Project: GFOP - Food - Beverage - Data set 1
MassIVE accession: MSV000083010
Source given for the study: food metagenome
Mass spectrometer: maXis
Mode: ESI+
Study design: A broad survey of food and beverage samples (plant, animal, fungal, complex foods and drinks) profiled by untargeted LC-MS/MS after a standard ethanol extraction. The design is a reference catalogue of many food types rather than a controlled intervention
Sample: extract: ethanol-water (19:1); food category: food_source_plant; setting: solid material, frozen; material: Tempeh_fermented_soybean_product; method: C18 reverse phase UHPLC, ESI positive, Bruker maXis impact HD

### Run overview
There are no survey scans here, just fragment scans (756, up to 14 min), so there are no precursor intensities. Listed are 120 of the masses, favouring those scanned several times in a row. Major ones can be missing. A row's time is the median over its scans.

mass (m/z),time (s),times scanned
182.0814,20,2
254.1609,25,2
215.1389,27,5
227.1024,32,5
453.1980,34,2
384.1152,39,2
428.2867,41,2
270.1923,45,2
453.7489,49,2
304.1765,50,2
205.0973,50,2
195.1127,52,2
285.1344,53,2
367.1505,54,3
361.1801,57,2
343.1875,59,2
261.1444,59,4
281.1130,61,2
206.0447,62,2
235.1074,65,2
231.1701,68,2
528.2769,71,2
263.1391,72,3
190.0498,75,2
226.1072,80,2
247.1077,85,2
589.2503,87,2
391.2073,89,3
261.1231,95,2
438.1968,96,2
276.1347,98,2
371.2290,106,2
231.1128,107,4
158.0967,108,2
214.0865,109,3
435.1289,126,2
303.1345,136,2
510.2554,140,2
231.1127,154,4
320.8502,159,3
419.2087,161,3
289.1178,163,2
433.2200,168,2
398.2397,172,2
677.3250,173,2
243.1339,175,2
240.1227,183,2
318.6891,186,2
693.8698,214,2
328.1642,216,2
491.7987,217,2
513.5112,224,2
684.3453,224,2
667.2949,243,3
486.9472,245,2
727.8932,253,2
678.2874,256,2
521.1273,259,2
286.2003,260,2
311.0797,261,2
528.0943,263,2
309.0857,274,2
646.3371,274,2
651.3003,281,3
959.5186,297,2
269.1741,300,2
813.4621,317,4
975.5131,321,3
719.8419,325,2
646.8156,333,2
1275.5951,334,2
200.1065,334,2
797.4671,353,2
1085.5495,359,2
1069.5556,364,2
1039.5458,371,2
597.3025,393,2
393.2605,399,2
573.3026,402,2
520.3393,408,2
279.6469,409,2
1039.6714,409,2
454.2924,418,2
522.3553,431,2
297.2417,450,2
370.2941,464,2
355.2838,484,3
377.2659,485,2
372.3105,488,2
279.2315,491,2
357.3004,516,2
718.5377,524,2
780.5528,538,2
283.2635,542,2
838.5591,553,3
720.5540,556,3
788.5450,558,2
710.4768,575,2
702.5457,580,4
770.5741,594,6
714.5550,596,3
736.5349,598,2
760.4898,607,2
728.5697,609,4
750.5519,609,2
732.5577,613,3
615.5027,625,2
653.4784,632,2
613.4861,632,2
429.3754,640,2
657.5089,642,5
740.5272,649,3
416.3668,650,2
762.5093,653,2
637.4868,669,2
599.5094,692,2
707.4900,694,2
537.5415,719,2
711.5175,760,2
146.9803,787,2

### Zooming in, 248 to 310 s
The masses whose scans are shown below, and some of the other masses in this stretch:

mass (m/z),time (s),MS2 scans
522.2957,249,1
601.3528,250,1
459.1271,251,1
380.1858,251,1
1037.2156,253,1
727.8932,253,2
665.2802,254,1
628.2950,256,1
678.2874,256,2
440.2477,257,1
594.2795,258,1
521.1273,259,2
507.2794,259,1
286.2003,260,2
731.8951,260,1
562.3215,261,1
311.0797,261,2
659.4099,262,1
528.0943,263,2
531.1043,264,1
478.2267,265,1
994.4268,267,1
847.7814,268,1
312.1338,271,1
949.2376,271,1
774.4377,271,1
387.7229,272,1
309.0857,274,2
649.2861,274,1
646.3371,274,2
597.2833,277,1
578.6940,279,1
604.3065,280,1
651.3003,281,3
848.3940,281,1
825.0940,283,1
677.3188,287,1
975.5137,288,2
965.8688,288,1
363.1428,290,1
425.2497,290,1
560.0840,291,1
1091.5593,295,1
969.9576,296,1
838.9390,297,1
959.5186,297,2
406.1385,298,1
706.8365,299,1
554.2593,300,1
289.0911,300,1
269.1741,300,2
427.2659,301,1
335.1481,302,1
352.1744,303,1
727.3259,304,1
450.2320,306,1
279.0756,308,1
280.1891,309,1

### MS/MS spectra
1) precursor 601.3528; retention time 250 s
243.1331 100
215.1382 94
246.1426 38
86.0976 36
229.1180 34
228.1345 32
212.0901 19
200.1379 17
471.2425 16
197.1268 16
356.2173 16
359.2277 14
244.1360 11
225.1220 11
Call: Tentative composition C27H49N6O9+.

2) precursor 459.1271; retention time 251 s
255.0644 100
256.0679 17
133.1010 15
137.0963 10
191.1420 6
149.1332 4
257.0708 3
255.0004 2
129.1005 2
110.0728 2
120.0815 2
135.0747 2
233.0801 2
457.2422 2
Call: Fragments: 255.0644 C15H11O4+, 137.0963 C9H13O+, 133.1010 C10H13+. Ion formula C23H23O10+; adduct and structure open.

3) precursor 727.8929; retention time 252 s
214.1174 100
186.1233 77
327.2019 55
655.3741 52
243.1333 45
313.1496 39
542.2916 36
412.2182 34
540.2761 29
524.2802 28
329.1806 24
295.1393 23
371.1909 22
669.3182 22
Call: No annotation.

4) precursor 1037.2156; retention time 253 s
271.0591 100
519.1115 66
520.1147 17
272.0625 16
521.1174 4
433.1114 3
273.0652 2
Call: Ion formula C48H45O26+; adduct and structure open.

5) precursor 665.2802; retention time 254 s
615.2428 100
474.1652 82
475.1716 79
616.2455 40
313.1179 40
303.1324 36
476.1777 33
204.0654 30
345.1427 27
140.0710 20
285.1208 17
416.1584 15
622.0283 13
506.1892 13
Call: Ion C34H41N4O10+, likely [M+H]+ of C34H40N4O10; structure open. Class: Tetrapyrroles and derivatives.

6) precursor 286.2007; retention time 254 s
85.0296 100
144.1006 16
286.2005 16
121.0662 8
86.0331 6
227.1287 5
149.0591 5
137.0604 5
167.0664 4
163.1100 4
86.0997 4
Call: Peaks explained: 227.1287 C12H19O4+, 149.0591 C9H9O2+, 137.0604 C8H9O2+, 121.0662 C8H9O+, 85.0296 C4H5O2+. Ion formula C15H28NO4+; adduct and structure open.

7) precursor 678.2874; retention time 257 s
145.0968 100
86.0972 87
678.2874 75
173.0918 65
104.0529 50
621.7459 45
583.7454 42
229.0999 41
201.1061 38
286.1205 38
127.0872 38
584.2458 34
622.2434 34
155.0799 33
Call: Low-mass fragments fit 145.0968 C6H13N2O2+, 86.0972 C5H12N+.

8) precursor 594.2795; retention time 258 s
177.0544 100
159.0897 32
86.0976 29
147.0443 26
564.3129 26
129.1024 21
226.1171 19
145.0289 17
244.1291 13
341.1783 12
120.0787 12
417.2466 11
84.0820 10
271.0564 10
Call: Low-mass fragments fit 86.0976 C5H12N+, 84.0820 C5H10N+.

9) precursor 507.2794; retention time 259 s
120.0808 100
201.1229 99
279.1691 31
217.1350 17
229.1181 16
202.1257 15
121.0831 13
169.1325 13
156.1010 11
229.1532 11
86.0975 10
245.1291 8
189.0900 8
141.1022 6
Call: Ion C25H39N4O7+, likely [M+H]+ of C25H38N4O7; structure open.

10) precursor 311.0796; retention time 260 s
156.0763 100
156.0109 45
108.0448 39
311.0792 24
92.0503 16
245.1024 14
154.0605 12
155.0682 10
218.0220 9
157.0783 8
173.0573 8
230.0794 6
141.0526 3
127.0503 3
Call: Fragments: 156.0763 C6H10N3O2+, 156.0109 C6H6NO2S+, 108.0448 C6H6NO+. Ion formula C12H15N4O4S+; adduct and structure open. Class: Benzene and substituted derivatives.

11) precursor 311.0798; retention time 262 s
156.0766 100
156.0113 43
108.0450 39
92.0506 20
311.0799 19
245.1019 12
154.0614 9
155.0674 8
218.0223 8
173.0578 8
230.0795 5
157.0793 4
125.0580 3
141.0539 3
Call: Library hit: Sulfadimethoxine; C12H14N4O4S; [M+H]+; COc1cc(NS(=O)(=O)c2ccc(N)cc2)nc(OC)n1. Could also be Sulfadoxine (COc1ncnc(NS(=O)(=O)c2ccc(N)cc2)c1OC). Class: Benzenoids > Benzene and substituted derivatives.

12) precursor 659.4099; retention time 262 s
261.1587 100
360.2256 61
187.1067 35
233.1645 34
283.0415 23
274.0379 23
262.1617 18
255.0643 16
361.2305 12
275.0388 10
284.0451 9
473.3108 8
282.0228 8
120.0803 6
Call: Ion C34H55N6O7+, likely [M+H]+ of C34H54N6O7; structure open. Class: Polypeptides.

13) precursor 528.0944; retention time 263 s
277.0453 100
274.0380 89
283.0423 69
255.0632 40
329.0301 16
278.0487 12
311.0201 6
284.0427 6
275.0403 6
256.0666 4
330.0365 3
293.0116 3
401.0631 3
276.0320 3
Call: Formula candidates: C16H22N3O17+, score 0.11.

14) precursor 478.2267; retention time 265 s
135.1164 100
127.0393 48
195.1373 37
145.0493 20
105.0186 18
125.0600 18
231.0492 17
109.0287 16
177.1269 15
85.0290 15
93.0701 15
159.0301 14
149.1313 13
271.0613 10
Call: Ion C21H36NO11+, likely [M+NH4]+ of C21H32O11; structure open.
Possible structures for C21H32O11 [M+NH4]+ (probability):
CCC=CCC1C(CC(=O)O)CCC1OC1OC(COC(=O)CC(=O)O)C(O)C(O)C1O (in silico) 0.12
none of these 0.88

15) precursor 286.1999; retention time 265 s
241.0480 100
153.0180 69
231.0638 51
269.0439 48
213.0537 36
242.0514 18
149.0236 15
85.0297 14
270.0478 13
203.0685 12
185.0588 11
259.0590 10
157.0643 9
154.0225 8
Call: Tentative composition C15H28NO4+. This scan alone may not settle the call. Much of the strong signal is not assigned to this ion.

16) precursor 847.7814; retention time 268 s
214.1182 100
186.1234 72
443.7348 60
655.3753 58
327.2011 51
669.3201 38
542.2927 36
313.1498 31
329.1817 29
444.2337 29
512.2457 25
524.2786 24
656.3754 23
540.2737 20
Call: No confident match or formula.

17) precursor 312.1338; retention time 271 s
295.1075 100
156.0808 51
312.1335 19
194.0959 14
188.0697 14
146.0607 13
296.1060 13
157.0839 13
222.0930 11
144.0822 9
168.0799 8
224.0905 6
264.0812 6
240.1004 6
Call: Ion formula C17H18N3O3+; adduct and structure open.

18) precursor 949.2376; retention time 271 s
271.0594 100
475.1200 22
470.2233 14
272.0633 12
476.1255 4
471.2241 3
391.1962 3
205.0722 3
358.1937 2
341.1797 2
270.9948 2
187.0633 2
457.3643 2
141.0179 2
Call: Peaks explained: 475.1200 C30H19O6+, 271.0594 C15H11O5+. Ion formula C46H45O22+; adduct and structure open.
Possible structures for C23H22O11 [2M+H]+ (probability):
Acetylgenistin, CC(=O)OCC1OC(Oc2cc(O)c3c(=O)c(-c4ccc(O)cc4)coc3c2)C(O)C(O)C1O 0.07
Apigenin 7-O-(6''-O-acetylglucoside), CC(=O)OCC1OC(Oc2cc(O)c3c(=O)cc(-c4ccc(O)cc4)oc3c2)C(O)C(O)C1O 0.04
none of these 0.89

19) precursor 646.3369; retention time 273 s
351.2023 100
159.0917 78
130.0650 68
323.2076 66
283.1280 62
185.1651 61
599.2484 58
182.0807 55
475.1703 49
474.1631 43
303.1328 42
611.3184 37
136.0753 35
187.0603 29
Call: Low-mass fragments fit 159.0917 C10H11N2+, 130.0650 C9H8N+.

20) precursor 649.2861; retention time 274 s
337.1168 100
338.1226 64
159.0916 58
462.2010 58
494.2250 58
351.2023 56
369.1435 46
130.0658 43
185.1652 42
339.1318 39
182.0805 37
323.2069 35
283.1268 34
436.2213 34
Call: Low-mass fragments fit 159.0916 C10H11N2+, 130.0658 C9H8N+.

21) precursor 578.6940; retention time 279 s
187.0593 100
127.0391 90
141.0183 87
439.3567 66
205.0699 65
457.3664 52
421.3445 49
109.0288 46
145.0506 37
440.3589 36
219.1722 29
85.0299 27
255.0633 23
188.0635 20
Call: Unassigned.

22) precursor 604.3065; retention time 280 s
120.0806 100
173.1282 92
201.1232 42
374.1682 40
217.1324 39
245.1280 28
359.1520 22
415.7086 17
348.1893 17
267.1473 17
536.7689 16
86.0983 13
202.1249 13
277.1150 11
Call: Low-mass fragments fit 120.0806 C8H10N+.

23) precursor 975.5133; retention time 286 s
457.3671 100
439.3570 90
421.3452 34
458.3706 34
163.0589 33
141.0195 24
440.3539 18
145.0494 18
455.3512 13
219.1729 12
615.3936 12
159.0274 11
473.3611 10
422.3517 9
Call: Ion C48H79O20+, likely [M+H]+ of C48H78O20; structure open.

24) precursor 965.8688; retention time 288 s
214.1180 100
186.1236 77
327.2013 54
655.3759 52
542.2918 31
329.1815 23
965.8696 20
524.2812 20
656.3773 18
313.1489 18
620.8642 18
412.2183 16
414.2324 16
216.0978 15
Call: No confident match or formula.

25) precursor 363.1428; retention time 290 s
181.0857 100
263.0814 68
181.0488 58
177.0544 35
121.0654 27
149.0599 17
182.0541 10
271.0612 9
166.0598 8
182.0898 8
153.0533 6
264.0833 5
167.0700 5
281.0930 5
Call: Ion C19H23O7+, likely [M+H]+ of C19H22O7; structure open. This scan alone may not settle the call.

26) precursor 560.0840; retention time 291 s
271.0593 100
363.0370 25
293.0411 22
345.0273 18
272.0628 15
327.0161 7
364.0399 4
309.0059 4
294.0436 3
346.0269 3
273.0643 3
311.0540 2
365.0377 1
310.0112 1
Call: Formula candidates: C28H18NO12+, score 0.09.

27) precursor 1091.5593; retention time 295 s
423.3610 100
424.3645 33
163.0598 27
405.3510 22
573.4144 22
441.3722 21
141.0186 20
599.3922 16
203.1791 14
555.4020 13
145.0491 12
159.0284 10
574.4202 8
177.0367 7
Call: Ion C53H87O23+, likely [M+H]+ of C53H86O23; structure open.
Possible structures for C53H86O23 [M+H]+ (probability):
CC1(C)CC(OC2OCC(O)C(O)C2O)C2(C)CCC3(C)C(=CCC4C5(C)CCC(OC6OC(C(=O)O)C(O)C(O)C6OC6OC(CO)C(O)C(O)C6OC6OC(CO)C(O)C(O)C6O)C(C)(CO)C5CCC43C)C2C1 (in silico) 0.09
CC1(C)CC2C3=CCC4C5(C)CCC(OC6OC(C(=O)O)C(O)C(O)C6OC6OC(CO)C(O)C(O)C6OC6OC(CO)C(O)C(O)C6O)C(C)(CO)C5CCC4(C)C3(C)CCC2(C)CC1OC1OCC(O)C(O)C1O 0.08
none of these 0.83

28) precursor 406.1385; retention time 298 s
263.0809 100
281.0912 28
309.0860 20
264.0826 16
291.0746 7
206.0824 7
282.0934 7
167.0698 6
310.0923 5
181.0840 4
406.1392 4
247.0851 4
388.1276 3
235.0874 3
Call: Peaks explained: 309.0860 C17H13N2O4+, 281.0912 C16H13N2O3+, 263.0809 C16H11N2O2+. Ion C22H20N3O5+, likely [M+H]+ of C22H19N3O5; structure open.
Possible structures for C22H19N3O5 [M+H]+ (probability):
O=C(O)C1CCCN1C(=O)c1cc2c([nH]c3ccccc32)c(-c2ccc(CO)o2)n1 (in silico) 0.21
none of these 0.79

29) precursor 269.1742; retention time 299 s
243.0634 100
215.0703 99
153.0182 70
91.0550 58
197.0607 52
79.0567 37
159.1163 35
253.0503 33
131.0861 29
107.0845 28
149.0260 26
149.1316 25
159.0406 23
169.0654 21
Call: Tentative composition C15H25O4+. Much of the strong signal is not assigned to this ion.

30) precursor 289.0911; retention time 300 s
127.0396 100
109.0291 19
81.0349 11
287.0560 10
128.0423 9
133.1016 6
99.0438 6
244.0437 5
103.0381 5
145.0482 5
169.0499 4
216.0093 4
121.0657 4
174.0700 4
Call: Neutral losses: C6H10O5 to 127.0396, C6H12O6 to 109.0291. Ion formula C12H17O8+; adduct and structure open. This scan alone may not settle the call.

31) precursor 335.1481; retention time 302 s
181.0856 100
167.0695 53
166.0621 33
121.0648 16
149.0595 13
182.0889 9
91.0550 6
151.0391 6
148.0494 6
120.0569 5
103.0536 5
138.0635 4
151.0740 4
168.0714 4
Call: Assigned ions: 181.0856 C10H13O3+, 121.0648 C8H9O+. Ion C18H23O6+, likely [M+H]+ of C18H22O6; structure open. Class: Stilbenes.

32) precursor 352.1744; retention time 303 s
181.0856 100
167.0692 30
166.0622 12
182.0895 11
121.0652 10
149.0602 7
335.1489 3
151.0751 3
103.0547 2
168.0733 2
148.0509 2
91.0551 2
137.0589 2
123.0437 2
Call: Comes out with scan 31, and together they fit one molecule, C18H22O6, as [M+H]+ there and [M+NH4]+ here. So this ion is probably C18H26NO6+.

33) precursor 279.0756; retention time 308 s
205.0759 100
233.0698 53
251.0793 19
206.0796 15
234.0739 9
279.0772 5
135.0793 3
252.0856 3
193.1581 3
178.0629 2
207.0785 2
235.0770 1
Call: Neutral losses: CH2O2 to 233.0698, C2H2O3 to 205.0759.

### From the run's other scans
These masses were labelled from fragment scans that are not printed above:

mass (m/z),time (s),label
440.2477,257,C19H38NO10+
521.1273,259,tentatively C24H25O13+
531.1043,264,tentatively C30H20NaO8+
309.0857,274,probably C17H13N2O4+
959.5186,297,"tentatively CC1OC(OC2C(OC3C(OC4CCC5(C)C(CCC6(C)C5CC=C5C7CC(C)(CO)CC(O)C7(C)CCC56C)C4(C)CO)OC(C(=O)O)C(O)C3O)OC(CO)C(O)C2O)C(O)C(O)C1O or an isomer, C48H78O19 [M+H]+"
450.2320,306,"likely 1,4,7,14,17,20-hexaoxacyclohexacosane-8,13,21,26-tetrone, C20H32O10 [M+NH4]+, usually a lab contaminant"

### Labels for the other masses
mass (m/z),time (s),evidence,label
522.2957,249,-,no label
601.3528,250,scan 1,tentatively C27H49N6O9+
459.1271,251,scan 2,C23H23O10+
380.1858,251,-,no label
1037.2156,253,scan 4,C48H45O26+
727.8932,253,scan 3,no label
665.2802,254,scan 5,probably C34H40N4O10 [M+H]+
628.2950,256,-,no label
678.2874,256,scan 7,no label
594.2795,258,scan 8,no label
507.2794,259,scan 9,probably C25H38N4O7 [M+H]+
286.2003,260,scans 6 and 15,C15H28NO4+
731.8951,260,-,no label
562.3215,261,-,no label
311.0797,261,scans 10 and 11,"putatively Sulfadimethoxine or an isomer, C12H14N4O4S [M+H]+, often an added standard"
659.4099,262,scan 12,probably C34H54N6O7 [M+H]+
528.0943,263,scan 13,no label
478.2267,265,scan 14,probably C21H32O11 [M+NH4]+
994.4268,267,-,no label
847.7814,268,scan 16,no label
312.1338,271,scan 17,C17H18N3O3+
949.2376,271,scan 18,C46H45O22+
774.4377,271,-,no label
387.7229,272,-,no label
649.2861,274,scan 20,no label
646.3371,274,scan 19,no label
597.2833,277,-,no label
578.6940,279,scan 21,no label
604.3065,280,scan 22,no label
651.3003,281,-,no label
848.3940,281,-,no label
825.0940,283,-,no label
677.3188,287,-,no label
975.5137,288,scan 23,probably C48H78O20 [M+H]+
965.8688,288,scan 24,no label
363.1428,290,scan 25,probably C19H22O7 [M+H]+
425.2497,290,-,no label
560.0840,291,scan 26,no label
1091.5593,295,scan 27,probably C53H86O23 [M+H]+
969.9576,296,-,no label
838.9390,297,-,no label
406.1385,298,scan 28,probably C22H19N3O5 [M+H]+
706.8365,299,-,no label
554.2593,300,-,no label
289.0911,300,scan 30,probably C12H17O8+
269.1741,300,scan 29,tentatively C15H25O4+ (the spectrum may be mixed)
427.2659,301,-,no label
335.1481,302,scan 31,probably C18H22O6 [M+H]+
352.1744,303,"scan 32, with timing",probably [M+NH4]+ of the molecule that gives 335.1481 (C18H22O6)
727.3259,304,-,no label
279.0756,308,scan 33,no label
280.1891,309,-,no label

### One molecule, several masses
- At 302 s, 2 masses probably come from one molecule, C18H22O6: 335.1481 [M+H]+ and 352.1744 [M+NH4]+.